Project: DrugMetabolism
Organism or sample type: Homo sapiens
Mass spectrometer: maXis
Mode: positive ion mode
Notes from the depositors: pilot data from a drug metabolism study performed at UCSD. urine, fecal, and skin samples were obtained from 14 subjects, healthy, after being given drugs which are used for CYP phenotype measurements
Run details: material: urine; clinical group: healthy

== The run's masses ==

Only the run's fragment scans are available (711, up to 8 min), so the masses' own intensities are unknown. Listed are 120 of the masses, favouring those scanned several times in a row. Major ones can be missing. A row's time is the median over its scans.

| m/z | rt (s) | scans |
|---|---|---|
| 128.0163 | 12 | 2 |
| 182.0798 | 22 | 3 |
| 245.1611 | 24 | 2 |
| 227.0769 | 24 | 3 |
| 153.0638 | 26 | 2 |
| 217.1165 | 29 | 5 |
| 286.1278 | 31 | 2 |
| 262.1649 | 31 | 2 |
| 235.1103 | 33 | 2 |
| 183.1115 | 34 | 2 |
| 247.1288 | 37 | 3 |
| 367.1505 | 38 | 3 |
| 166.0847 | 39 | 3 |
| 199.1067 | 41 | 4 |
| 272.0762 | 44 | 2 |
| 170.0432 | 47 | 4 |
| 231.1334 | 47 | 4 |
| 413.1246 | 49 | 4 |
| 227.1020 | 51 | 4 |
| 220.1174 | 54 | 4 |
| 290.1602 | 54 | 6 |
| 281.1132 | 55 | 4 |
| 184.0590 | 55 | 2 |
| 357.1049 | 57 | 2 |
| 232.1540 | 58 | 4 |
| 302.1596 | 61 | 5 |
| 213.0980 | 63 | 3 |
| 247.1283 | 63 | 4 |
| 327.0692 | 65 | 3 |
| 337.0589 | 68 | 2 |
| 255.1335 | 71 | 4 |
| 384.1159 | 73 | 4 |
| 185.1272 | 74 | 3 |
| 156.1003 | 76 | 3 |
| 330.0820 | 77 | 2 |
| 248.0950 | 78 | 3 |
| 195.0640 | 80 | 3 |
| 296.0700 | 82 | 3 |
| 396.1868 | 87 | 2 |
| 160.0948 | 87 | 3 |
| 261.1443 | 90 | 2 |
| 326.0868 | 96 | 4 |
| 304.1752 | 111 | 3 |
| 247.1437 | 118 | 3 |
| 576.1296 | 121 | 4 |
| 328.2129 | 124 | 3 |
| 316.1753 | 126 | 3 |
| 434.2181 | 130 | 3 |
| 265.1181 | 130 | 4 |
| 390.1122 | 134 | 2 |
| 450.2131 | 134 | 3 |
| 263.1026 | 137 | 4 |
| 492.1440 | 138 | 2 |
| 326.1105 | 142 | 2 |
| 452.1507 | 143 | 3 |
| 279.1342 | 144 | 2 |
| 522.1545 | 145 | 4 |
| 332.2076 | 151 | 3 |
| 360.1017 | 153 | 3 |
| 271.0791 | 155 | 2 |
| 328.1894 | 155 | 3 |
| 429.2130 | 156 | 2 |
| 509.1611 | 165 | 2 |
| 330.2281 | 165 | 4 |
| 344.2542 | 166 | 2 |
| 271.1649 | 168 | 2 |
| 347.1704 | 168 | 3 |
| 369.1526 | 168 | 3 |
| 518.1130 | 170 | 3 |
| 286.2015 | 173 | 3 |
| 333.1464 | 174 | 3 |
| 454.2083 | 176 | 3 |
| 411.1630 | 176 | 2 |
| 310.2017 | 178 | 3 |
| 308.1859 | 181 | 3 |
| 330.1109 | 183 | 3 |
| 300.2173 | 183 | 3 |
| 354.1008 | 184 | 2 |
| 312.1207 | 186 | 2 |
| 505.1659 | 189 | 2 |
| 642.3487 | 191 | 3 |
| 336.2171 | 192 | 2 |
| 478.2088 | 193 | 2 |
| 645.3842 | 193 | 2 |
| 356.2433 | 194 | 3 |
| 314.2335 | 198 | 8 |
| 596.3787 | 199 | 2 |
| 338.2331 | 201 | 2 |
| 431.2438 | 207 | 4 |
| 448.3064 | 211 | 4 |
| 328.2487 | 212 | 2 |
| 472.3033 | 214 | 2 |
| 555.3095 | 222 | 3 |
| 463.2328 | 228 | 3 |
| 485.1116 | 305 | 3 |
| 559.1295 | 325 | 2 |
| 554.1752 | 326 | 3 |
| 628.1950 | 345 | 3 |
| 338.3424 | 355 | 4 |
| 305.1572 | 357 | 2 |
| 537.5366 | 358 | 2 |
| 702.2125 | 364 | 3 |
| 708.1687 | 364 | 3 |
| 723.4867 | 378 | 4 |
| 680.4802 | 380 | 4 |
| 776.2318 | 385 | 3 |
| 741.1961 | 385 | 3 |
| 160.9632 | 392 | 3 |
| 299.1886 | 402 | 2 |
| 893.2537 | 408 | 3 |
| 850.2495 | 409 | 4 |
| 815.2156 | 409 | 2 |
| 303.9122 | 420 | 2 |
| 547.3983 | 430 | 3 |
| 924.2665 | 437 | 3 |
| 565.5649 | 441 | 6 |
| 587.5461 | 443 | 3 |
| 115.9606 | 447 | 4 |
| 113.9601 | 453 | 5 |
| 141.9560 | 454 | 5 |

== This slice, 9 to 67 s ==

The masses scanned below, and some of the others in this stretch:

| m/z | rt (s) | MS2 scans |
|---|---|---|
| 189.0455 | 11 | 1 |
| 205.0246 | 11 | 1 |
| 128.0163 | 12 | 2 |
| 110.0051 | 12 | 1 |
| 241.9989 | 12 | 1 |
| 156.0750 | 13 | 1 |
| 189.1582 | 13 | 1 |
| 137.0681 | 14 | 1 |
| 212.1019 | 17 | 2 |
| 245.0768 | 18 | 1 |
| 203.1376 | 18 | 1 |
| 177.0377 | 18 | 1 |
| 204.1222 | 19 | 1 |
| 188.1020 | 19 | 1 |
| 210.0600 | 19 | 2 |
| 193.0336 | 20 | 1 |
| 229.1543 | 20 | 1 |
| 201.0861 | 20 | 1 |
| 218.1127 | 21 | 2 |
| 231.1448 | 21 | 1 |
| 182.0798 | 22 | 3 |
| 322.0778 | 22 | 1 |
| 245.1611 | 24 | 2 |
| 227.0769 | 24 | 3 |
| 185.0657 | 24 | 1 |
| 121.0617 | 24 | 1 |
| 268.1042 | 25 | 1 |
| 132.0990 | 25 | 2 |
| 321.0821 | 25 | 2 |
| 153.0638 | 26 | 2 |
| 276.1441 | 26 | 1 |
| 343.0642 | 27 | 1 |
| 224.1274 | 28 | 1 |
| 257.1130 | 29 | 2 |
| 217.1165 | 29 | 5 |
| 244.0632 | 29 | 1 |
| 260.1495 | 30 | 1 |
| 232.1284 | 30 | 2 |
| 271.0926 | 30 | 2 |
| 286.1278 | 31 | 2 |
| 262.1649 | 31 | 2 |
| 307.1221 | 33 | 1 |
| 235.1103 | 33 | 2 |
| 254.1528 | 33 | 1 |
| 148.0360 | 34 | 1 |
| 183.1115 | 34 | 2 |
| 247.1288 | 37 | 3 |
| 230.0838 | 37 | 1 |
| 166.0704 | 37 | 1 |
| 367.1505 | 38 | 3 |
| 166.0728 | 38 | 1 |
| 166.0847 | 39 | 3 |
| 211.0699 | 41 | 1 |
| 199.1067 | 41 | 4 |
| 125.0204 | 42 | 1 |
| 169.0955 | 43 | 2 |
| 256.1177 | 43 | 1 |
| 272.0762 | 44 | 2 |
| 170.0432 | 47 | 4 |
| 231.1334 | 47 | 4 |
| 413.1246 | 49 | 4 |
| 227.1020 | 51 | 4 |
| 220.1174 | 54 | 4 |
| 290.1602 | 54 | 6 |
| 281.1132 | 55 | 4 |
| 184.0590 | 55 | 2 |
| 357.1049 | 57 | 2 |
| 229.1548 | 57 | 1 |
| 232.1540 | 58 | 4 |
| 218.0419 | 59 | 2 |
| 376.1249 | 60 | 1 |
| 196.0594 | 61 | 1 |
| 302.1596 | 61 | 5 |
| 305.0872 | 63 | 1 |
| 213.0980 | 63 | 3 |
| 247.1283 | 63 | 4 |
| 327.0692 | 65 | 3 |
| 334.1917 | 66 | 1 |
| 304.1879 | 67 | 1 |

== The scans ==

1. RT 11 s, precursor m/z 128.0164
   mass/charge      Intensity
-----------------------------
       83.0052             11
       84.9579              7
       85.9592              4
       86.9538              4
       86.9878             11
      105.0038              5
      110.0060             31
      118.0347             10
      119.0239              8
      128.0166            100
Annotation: The ion is C5H6NOS+.

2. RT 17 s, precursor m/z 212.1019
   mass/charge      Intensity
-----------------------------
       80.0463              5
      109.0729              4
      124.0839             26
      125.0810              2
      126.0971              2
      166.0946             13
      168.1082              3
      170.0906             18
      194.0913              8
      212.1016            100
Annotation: C9H14N3O3+; most likely C9H13N3O3 as [M+H]+. No structure assigned. (p = 0.83). Likely class: Carboxylic acids and derivatives.
Peak formulas, by exact mass:
  166.0946: C8H12N3O+ loss of CH2O2
  170.0906: C7H12N3O2+ loss of C2H2O
  194.0913: C9H12N3O2+ loss of H2O
  212.1016: C9H14N3O3+ precursor
Possible structures for C9H13N3O3 [M+H]+ (probability):
  N-Acetyl-1-methyl-histidine, CC(=O)NC(Cc1cn(C)cn1)C(=O)O: 0.34
  N-Acetyl-3-methylhistidine, CC(=O)NC(Cc1cncn1C)C(=O)O: 0.04
  not listed: 0.62

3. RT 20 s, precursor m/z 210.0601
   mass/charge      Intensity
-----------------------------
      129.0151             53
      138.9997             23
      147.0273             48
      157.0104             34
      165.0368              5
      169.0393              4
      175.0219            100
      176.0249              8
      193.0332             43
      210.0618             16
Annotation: Likely Citric acid, O=C(O)CC(O)(CC(=O)O)C(=O)O (C6H8O7, [M+NH4]+). (p = 0.80). Likely class: Carboxylic acids and derivatives.
Peak formulas, by exact mass:
  147.0273: C5H7O5+ loss of CH5NO2
  157.0104: C6H5O5+ loss of 2 H2O + NH3
  165.0368: C5H9O6+ loss of CH3NO
  175.0219: C6H7O6+ loss of H2O + NH3
  193.0332: C6H9O7+ loss of NH3
Possible structures for C6H8O7 [M+NH4]+ (probability):
  Citric acid, O=C(O)CC(O)(CC(=O)O)C(=O)O: 0.80
  Isocitric acid, O=C(O)CC(C(=O)O)C(O)C(=O)O: 0.03
  not listed: 0.17

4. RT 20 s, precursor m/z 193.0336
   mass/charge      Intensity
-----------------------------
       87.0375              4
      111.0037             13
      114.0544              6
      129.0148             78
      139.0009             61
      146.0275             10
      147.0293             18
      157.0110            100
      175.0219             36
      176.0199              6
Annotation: Appears at about the same time as scan 3, and the two masses fit one molecule, C6H8O7, as [M+NH4]+ there and [M+H]+ here. Likely Citric acid, O=C(O)CC(O)(CC(=O)O)C(=O)O (C6H8O7, [M+H]+). (p = 0.83). Likely class: Carboxylic acids and derivatives. A better scan would help confirm this.
Peak formulas, by exact mass:
  147.0293: C5H7O5+ loss of CH2O2
  157.0110: C6H5O5+ loss of 2 H2O
  175.0219: C6H7O6+ loss of H2O
Possible structures for C6H8O7 [M+H]+ (probability):
  Citric acid, O=C(O)CC(O)(CC(=O)O)C(=O)O: 0.83
  not listed: 0.17

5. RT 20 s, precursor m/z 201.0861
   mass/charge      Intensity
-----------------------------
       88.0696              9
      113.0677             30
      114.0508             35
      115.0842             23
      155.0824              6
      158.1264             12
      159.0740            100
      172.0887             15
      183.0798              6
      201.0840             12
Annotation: The ion is C8H13N2O4+. This ion alone may not settle the call. (p = 0.95).
Peak formulas, by exact mass:
  115.0842: C5H11N2O+ loss of C3H2O3
  159.0740: C6H11N2O3+ loss of C2H2O
  201.0840: C8H13N2O4+ precursor

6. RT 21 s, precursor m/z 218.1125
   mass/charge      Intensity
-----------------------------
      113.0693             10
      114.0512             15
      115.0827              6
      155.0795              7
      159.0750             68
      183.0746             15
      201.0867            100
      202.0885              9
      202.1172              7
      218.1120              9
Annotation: Tentative: Acetylcitrulline (C8H15N3O4, [M+H]+), CC(=O)NC(CCCNC(N)=O)C(=O)O, or a close isomer.
Peak formulas, by exact mass:
  113.0693: C5H9N2O+
  155.0795: C7H11N2O2+ loss of CH5NO2
  159.0750: C6H11N2O3+ loss of C2H5NO
  183.0746: C8H11N2O3+ loss of H2O + NH3
  201.0867: C8H13N2O4+ loss of NH3
  218.1120: C8H16N3O4+ precursor

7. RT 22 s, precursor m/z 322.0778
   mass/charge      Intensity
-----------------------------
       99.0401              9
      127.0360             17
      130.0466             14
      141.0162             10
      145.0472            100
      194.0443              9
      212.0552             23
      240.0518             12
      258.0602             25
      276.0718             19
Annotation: C11H16NO10+; most likely C11H15NO10 as [M+H]+. No structure assigned. (p = 0.91). Likely class: Carboxylic acids and derivatives.
Peak formulas, by exact mass:
  141.0162: C6H5O4+
  145.0472: C6H9O4+
  194.0443: C9H8NO4+
  212.0552: C9H10NO5+
  258.0602: C10H12NO7+ loss of CH2O2 + H2O
  276.0718: C10H14NO8+ loss of CH2O2
Possible structures for C11H15NO10 [M+H]+ (probability):
  O=C(O)CCC(NC(=O)CC(O)(CC(=O)O)C(=O)O)C(=O)O: 0.14
  O=C(O)CCC(NC(CC(C(=O)O)C(=O)O)C(=O)O)C(=O)O (in silico): 0.05
  not listed: 0.81

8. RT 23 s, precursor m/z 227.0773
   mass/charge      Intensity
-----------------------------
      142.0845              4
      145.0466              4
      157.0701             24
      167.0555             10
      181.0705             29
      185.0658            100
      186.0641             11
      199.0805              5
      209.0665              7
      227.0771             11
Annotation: Likely 5-Acetylamino-6-formylamino-3-methyluracil, CC(=O)Nc1c(NC=O)[nH]c(=O)n(C)c1=O (C8H10N4O4, [M+H]+). (p = 0.79).
Peak formulas, by exact mass:
  157.0701: C5H9N4O2+ loss of C3H2O2
  167.0555: C6H7N4O2+ loss of C2H4O2
  181.0705: C7H9N4O2+ loss of CH2O2
  185.0658: C6H9N4O3+ loss of C2H2O
  199.0805: C7H11N4O3+ loss of CO
  209.0665: C8H9N4O3+ loss of H2O
  227.0771: C8H11N4O4+ precursor
Possible structures for C8H10N4O4 [M+H]+ (probability):
  5-Acetylamino-6-formylamino-3-methyluracil, CC(=O)Nc1c(NC=O)[nH]c(=O)n(C)c1=O: 0.79
  not listed: 0.21

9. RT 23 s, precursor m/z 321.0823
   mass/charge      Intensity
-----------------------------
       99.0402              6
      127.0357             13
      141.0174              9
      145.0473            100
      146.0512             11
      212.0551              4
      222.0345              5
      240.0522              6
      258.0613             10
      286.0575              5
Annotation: C12H17O10+; most likely C12H16O10 as [M+H]+. No structure assigned. (p = 0.70).
Peak formulas, by exact mass:
  141.0174: C6H5O4+
  145.0473: C6H9O4+

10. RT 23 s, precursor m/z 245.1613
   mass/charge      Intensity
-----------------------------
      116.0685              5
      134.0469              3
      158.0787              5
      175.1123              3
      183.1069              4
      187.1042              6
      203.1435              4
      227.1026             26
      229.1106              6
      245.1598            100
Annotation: Low-mass fragments fit 116.0685 C5H10NO2+.

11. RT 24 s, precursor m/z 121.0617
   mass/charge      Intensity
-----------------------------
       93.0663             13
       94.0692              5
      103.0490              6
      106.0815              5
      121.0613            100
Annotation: C3H9N2O3+; most likely C3H8N2O3 as [M+H]+. No structure assigned. A better scan would help confirm this. (p = 0.82).
Peak formulas, by exact mass:
  93.0663: C2H9N2O2+ loss of CO
  103.0490: C3H7N2O2+ loss of H2O
  121.0613: C3H9N2O3+ precursor

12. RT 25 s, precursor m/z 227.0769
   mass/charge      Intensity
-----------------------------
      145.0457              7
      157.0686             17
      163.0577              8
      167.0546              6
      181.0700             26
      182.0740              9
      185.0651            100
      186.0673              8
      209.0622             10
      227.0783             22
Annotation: Likely 5-Acetylamino-6-formylamino-3-methyluracil, CC(=O)Nc1c(NC=O)[nH]c(=O)n(C)c1=O (C8H10N4O4, [M+H]+). (p = 0.77). Likely class: Organonitrogen compounds.
Peak formulas, by exact mass:
  167.0546: C6H7N4O2+ loss of C2H4O2
  181.0700: C7H9N4O2+ loss of CH2O2
  185.0651: C6H9N4O3+ loss of C2H2O
  227.0783: C8H11N4O4+ precursor
Possible structures for C8H10N4O4 [M+H]+ (probability):
  5-Acetylamino-6-formylamino-3-methyluracil, CC(=O)Nc1c(NC=O)[nH]c(=O)n(C)c1=O: 0.77
  not listed: 0.23

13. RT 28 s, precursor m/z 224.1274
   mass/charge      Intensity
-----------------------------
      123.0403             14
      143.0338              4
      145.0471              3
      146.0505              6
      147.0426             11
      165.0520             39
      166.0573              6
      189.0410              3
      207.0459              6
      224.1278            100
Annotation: The ion is C12H18NO3+. (p = 0.99).
Peak formulas, by exact mass:
  147.0426: C9H7O2+
  165.0520: C9H9O3+ loss of C3H9N
  224.1278: C12H18NO3+ precursor

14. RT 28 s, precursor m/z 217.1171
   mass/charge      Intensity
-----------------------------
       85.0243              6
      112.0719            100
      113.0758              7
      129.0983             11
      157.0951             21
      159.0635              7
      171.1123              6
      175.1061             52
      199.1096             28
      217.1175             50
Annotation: Likely 2,5-Bis(acetylamino)pentanoic acid, CC(=O)NCCCC(NC(C)=O)C(=O)O (C9H16N2O4, [M+H]+).

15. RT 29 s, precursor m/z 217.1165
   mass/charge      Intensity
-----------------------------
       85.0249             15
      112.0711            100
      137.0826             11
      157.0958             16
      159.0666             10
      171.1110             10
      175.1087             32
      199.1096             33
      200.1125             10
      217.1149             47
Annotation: Likely 2,5-Bis(acetylamino)pentanoic acid, CC(=O)NCCCC(NC(C)=O)C(=O)O (C9H16N2O4, [M+H]+).

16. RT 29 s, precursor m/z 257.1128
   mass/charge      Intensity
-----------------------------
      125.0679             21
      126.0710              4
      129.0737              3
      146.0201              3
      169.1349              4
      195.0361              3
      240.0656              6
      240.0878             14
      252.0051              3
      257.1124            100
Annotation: Ion formula probably C11H17N2O5+. A better scan would help confirm this.

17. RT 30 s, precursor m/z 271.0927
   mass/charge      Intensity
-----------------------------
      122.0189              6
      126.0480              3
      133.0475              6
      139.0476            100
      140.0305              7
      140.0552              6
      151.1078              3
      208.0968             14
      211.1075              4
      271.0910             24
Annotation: C11H15N2O6+; most likely C11H14N2O6 as [M+H]+. No structure assigned. A better scan would help confirm this. (p = 0.80).
Peak formulas, by exact mass:
  133.0475: C5H9O4+
  139.0476: C6H7N2O2+
  140.0552: C3H10NO5+
  271.0910: C11H15N2O6+ precursor
Possible structures for C11H14N2O6 [M+H]+ (probability):
  1 Beta-ribofuranosylpyridin-4-one 3-carboxamide, NC(=O)c1cn(C2OC(CO)C(O)C2O)ccc1=O: 0.13
  NC(=O)c1cccn(C2OC(CO)C(O)C2O)c1=O: 0.05
  not listed: 0.82

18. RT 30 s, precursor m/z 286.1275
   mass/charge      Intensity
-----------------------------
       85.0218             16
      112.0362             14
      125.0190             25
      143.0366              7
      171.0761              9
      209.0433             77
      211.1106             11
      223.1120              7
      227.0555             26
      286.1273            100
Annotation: The ion is C13H20NO6+. A better scan would help confirm this. (p = 0.97).
Peak formulas, by exact mass:
  209.0433: C10H9O5+
  227.0555: C10H11O6+ loss of C3H9N
  286.1273: C13H20NO6+ precursor

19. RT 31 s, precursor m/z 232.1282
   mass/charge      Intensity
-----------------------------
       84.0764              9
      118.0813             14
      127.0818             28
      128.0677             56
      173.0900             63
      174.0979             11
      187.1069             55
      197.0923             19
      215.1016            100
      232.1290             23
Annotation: Tentatively N-acetylhomocitrulline, CC(=O)NC(CCCCNC(N)=O)C(=O)O (C9H17N3O4, [M+H]+). (p = 0.54).
Peak formulas, by exact mass:
  173.0900: C7H13N2O3+ loss of C2H5NO
  187.1069: C8H15N2O3+ loss of CH3NO
  197.0923: C9H13N2O3+ loss of H2O + NH3
  215.1016: C9H15N2O4+ loss of NH3
  232.1290: C9H18N3O4+ precursor
Possible structures for C9H17N3O4 [M+H]+ (probability):
  N-acetylhomocitrulline, CC(=O)NC(CCCCNC(N)=O)C(=O)O: 0.54
  6-acetamido-2-(carbamoylamino)hexanoic acid, CC(=O)NCCCCC(NC(N)=O)C(=O)O: 0.04
  not listed: 0.42

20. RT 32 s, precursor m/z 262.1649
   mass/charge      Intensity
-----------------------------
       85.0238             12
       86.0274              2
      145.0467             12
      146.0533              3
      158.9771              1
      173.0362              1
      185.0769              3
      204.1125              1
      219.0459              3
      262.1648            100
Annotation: The ion is C12H24NO5+. A better scan would help confirm this.

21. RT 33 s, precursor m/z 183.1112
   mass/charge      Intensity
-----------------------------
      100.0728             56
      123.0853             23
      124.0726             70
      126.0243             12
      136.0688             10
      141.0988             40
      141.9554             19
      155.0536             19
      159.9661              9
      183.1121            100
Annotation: The ion is C9H15N2O2+. A better scan would help confirm this.

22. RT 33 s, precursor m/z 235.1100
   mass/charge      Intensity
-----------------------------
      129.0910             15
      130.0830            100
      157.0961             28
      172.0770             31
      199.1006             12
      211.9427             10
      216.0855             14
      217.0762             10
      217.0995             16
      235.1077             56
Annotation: Neutral losses: H2O to 217.0995.

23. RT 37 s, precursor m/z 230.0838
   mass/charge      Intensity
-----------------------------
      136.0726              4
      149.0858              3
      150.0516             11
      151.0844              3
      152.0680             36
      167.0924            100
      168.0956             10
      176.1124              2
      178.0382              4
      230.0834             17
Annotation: C10H16NO3S+; most likely C10H15NO3S as [M+H]+. No structure assigned. A better scan would help confirm this. (p = 0.90).
Peak formulas, by exact mass:
  152.0680: C8H10NO2+ loss of C2H6OS
  230.0834: C10H16NO3S+ precursor

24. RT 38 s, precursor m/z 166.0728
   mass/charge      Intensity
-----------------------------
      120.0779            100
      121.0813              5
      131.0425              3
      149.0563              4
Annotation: Ion formula probably C6H8N5O+. Much of the strong signal is not assigned to this ion.

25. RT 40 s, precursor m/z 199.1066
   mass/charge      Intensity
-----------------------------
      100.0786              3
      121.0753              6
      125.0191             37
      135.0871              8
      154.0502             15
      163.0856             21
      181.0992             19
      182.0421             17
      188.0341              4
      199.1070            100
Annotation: Ion formula probably C9H15N2O3+. A better scan would help confirm this.

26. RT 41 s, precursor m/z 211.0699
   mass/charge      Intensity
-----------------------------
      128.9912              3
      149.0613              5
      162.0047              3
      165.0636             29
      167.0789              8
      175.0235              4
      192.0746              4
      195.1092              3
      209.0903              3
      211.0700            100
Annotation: C9H11N2O4+; most likely C9H10N2O4 as [M+H]+. No structure assigned. A better scan would help confirm this. (p = 0.91).
Peak formulas, by exact mass:
  128.9912: C3HN2O4+ loss of C6H10
  165.0636: C8H9N2O2+ loss of CH2O2
  167.0789: C8H11N2O2+ loss of CO2
  211.0700: C9H11N2O4+ precursor

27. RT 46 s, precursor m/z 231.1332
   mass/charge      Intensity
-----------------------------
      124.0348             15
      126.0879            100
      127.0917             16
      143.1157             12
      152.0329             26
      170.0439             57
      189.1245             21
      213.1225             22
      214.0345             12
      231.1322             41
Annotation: Ion formula probably C10H19N2O4+. A better scan would help confirm this. Much of the strong signal is not assigned to this ion.

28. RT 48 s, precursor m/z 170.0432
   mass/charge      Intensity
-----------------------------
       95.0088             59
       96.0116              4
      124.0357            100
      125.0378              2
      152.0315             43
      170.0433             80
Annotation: The ion is C7H8NO4+. A better scan would help confirm this.

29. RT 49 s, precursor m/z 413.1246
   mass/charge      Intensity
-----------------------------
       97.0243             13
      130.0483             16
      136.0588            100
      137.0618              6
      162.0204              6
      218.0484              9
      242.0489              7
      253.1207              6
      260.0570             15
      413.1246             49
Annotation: C15H21N6O6S+; most likely C15H20N6O6S as [M+H]+. No structure assigned. (p = 0.92). Likely class: 5'-deoxyribonucleosides.
Peak formulas, by exact mass:
  130.0483: C5H8NO3+
  136.0588: C4H10NO4+
  162.0204: C5H8NO3S+
  242.0489: C7H8N5O5+
  413.1246: C15H21N6O6S+ precursor
Possible structures for C15H20N6O6S [M+H]+ (probability):
  CC(=O)NC(CSCC1OC(n2cnc3c(N)ncnc32)C(O)C1O)C(=O)O (in silico): 0.21
  not listed: 0.79

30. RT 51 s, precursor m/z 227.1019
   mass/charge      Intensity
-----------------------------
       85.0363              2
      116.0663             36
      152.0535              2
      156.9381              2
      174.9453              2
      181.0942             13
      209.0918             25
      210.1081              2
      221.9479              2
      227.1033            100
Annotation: The ion is C10H15N2O4+. (p = 0.98). Likely class: Carboxylic acids and derivatives. A better scan would help confirm this.
Peak formulas, by exact mass:
  181.0942: C9H13N2O2+ loss of CH2O2
  209.0918: C10H13N2O3+ loss of H2O
  227.1033: C10H15N2O4+ precursor

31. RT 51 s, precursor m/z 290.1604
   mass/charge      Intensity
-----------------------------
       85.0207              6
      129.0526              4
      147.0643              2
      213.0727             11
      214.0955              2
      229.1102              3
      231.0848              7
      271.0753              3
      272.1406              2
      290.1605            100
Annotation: The ion is C13H24NO6+. A better scan would help confirm this.

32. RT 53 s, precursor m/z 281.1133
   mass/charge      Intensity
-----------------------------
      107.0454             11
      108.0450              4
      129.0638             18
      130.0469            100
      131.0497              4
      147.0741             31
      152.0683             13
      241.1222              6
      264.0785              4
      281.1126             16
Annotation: The ion is C13H17N2O5+. A better scan would help confirm this. Much of the strong signal is not assigned to this ion.

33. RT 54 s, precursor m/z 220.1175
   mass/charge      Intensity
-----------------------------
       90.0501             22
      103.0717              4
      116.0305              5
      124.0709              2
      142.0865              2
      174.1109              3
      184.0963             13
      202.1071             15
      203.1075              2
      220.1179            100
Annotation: The ion is C9H18NO5+. A better scan would help confirm this.

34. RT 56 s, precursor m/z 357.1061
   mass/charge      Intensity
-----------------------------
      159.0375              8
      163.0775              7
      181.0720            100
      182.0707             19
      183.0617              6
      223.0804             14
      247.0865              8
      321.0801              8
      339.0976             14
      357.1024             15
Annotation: Candidate ion formulas, none certain: C10H21N4O8S+ 0.14. Neutral losses: C6H8O6 to 181.0720.

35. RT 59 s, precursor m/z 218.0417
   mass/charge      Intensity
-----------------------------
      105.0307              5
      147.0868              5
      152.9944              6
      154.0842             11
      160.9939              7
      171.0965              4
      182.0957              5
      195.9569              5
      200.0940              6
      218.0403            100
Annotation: The ion is C9H9NNaO4+. This ion alone may not settle the call.

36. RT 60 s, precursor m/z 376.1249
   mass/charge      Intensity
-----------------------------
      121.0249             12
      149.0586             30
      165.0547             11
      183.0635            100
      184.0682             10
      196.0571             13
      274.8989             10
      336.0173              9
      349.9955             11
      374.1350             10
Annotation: Ion formula probably C15H22NO10+. (p = 0.53).
Peak formulas, by exact mass:
  149.0586: C9H9O2+
  165.0547: C9H9O3+
  183.0635: C9H11O4+
  196.0571: C9H10NO4+

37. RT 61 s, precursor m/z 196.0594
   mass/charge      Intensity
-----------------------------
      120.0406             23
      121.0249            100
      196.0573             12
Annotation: The ion is C9H10NO4+. A better scan would help confirm this. Much of the strong signal is not assigned to this ion.

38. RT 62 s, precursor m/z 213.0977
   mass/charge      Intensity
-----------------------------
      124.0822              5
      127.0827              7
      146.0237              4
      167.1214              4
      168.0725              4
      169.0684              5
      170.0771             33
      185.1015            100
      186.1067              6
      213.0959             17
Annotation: Tentatively CN(C=O)c1c(N)n(C)c(=O)n(C)c1=O (C8H12N4O3, [M+H]+). A better scan would help confirm this. (p = 0.58).
Peak formulas, by exact mass:
  185.1015: C7H13N4O2+ loss of CO
  213.0959: C8H13N4O3+ precursor
Possible structures for C8H12N4O3 [M+H]+ (probability):
  CN(C=O)c1c(N)n(C)c(=O)n(C)c1=O: 0.58
  not listed: 0.42

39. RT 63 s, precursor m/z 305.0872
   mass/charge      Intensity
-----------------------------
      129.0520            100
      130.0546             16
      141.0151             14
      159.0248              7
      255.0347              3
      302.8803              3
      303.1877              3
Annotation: Ion formula probably C12H17O9+. (p = 0.56).
Peak formulas, by exact mass:
  129.0520: C6H9O3+
Possible structures for C12H16O9 [M+H]+ (probability):
  CC1=C(OC2OC(C(=O)O)C(O)C(O)C2O)C(=O)C(C)O1 (in silico): 0.12
  not listed: 0.88

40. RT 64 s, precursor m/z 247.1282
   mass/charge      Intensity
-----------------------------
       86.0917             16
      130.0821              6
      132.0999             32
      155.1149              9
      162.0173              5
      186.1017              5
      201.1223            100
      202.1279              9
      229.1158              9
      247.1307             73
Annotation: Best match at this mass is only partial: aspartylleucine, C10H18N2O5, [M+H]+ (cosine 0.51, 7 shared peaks). Candidate ion formulas, none certain: C10H19N2O5+ 0.47. Neutral losses: CH2O2 to 201.1223.

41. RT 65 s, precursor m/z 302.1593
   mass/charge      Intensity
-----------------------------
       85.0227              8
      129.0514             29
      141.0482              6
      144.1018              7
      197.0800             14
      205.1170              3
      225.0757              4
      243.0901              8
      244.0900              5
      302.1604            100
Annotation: Ion formula probably C14H24NO6+. A better scan would help confirm this.

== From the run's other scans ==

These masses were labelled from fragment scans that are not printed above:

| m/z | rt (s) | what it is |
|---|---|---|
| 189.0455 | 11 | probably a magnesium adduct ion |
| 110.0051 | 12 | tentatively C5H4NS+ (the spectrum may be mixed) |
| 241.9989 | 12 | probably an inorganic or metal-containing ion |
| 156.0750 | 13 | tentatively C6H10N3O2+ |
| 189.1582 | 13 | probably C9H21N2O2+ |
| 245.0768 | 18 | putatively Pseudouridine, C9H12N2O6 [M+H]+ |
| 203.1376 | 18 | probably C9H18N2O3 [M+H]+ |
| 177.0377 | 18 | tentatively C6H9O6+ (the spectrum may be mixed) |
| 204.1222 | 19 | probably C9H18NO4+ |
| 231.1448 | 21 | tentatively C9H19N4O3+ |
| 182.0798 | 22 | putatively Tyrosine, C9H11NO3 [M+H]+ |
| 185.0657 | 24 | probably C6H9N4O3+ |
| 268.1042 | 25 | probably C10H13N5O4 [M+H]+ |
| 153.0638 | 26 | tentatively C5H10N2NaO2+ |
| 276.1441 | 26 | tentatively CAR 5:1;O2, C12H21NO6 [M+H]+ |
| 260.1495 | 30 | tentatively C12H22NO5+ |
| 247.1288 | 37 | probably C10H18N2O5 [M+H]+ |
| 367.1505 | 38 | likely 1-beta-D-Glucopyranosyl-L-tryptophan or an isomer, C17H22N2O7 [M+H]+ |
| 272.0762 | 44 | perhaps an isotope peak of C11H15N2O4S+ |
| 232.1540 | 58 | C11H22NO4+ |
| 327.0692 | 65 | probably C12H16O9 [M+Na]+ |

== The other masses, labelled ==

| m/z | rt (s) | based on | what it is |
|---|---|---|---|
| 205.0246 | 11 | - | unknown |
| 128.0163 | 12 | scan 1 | probably C5H6NOS+ |
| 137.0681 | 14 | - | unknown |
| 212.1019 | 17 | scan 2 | probably C9H13N3O3 [M+H]+ |
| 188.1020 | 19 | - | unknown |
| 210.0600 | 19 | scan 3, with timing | probably [M+NH4]+ of the molecule that gives 193.0336 (likely Citric acid) |
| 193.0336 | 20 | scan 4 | likely Citric acid, C6H8O7 [M+H]+ |
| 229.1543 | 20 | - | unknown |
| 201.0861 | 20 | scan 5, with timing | probably [M+H-NH3]+ of the molecule that gives 218.1127 (tentatively Acetylcitrulline or an isomer) |
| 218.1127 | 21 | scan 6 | tentatively Acetylcitrulline or an isomer, C8H15N3O4 [M+H]+ |
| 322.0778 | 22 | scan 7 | probably C11H15NO10 [M+H]+ |
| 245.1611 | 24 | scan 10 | unknown |
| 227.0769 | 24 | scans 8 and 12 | likely 5-Acetylamino-6-formylamino-3-methyluracil, C8H10N4O4 [M+H]+ |
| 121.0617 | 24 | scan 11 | probably C3H8N2O3 [M+H]+ |
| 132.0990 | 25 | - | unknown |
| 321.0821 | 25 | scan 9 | probably C12H16O10 [M+H]+ |
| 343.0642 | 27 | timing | probably [M+Na]+ of the molecule that gives 321.0821 (C12H16O10) |
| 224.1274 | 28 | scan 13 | C12H18NO3+ |
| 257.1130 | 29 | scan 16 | tentatively C11H17N2O5+ |
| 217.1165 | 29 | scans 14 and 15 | likely 2,5-Bis(acetylamino)pentanoic acid, C9H16N2O4 [M+H]+ |
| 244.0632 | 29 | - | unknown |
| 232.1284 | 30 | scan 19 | tentatively N-acetylhomocitrulline, C9H17N3O4 [M+H]+ |
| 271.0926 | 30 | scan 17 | probably C11H14N2O6 [M+H]+ |
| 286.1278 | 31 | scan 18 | probably C13H20NO6+ |
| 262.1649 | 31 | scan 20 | probably C12H24NO5+ |
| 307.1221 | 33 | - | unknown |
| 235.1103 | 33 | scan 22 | unknown |
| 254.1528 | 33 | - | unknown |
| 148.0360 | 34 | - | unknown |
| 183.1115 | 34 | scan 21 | probably C9H15N2O2+ |
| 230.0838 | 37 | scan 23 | probably C10H15NO3S [M+H]+ |
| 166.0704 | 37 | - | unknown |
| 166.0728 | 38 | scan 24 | tentatively C6H8N5O+ (the spectrum may be mixed) |
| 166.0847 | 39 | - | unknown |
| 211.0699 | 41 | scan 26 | probably C9H10N2O4 [M+H]+ |
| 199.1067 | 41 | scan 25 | tentatively C9H15N2O3+ |
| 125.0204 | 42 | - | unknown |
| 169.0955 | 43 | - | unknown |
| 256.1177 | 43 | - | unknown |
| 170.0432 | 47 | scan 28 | probably C7H8NO4+ |
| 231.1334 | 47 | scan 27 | tentatively C10H19N2O4+ (the spectrum may be mixed) |
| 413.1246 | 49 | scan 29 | probably C15H20N6O6S [M+H]+ |
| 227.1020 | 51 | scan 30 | probably C10H15N2O4+ |
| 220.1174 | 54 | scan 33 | probably C9H18NO5+ |
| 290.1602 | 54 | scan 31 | probably C13H24NO6+ |
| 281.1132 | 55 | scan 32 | probably C13H17N2O5+ (the spectrum may be mixed) |
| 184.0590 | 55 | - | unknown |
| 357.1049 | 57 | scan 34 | unknown |
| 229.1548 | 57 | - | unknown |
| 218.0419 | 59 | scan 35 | probably C9H9NNaO4+ |
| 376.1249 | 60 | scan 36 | tentatively C15H22NO10+ |
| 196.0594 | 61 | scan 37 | probably C9H10NO4+ (the spectrum may be mixed) |
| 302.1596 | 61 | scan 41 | tentatively C14H24NO6+ |
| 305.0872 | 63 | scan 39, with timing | probably [M+H]+ of the molecule that gives 327.0692 (C12H16O9) |
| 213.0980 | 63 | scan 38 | tentatively CN(C=O)c1c(N)n(C)c(=O)n(C)c1=O, C8H12N4O3 [M+H]+ |
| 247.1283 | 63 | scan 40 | unknown |
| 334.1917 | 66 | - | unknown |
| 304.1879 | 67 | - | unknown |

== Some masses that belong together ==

- At 20 s, 2 masses probably come from one molecule, likely Citric acid (C6H8O7): 193.0336 [M+H]+ and 210.0600 [M+NH4]+.
- At 21 s, 2 masses probably come from one molecule, tentatively Acetylcitrulline or an isomer (C8H15N3O4): 218.1127 [M+H]+ and 201.0861 [M+H-NH3]+.
- At 25 s, 2 masses probably come from one molecule, C12H16O10: 321.0821 [M+H]+ and 343.0642 [M+Na]+.
- At 65 s, 2 masses probably come from one molecule, C12H16O9: 327.0692 [M+Na]+ and 305.0872 [M+H]+.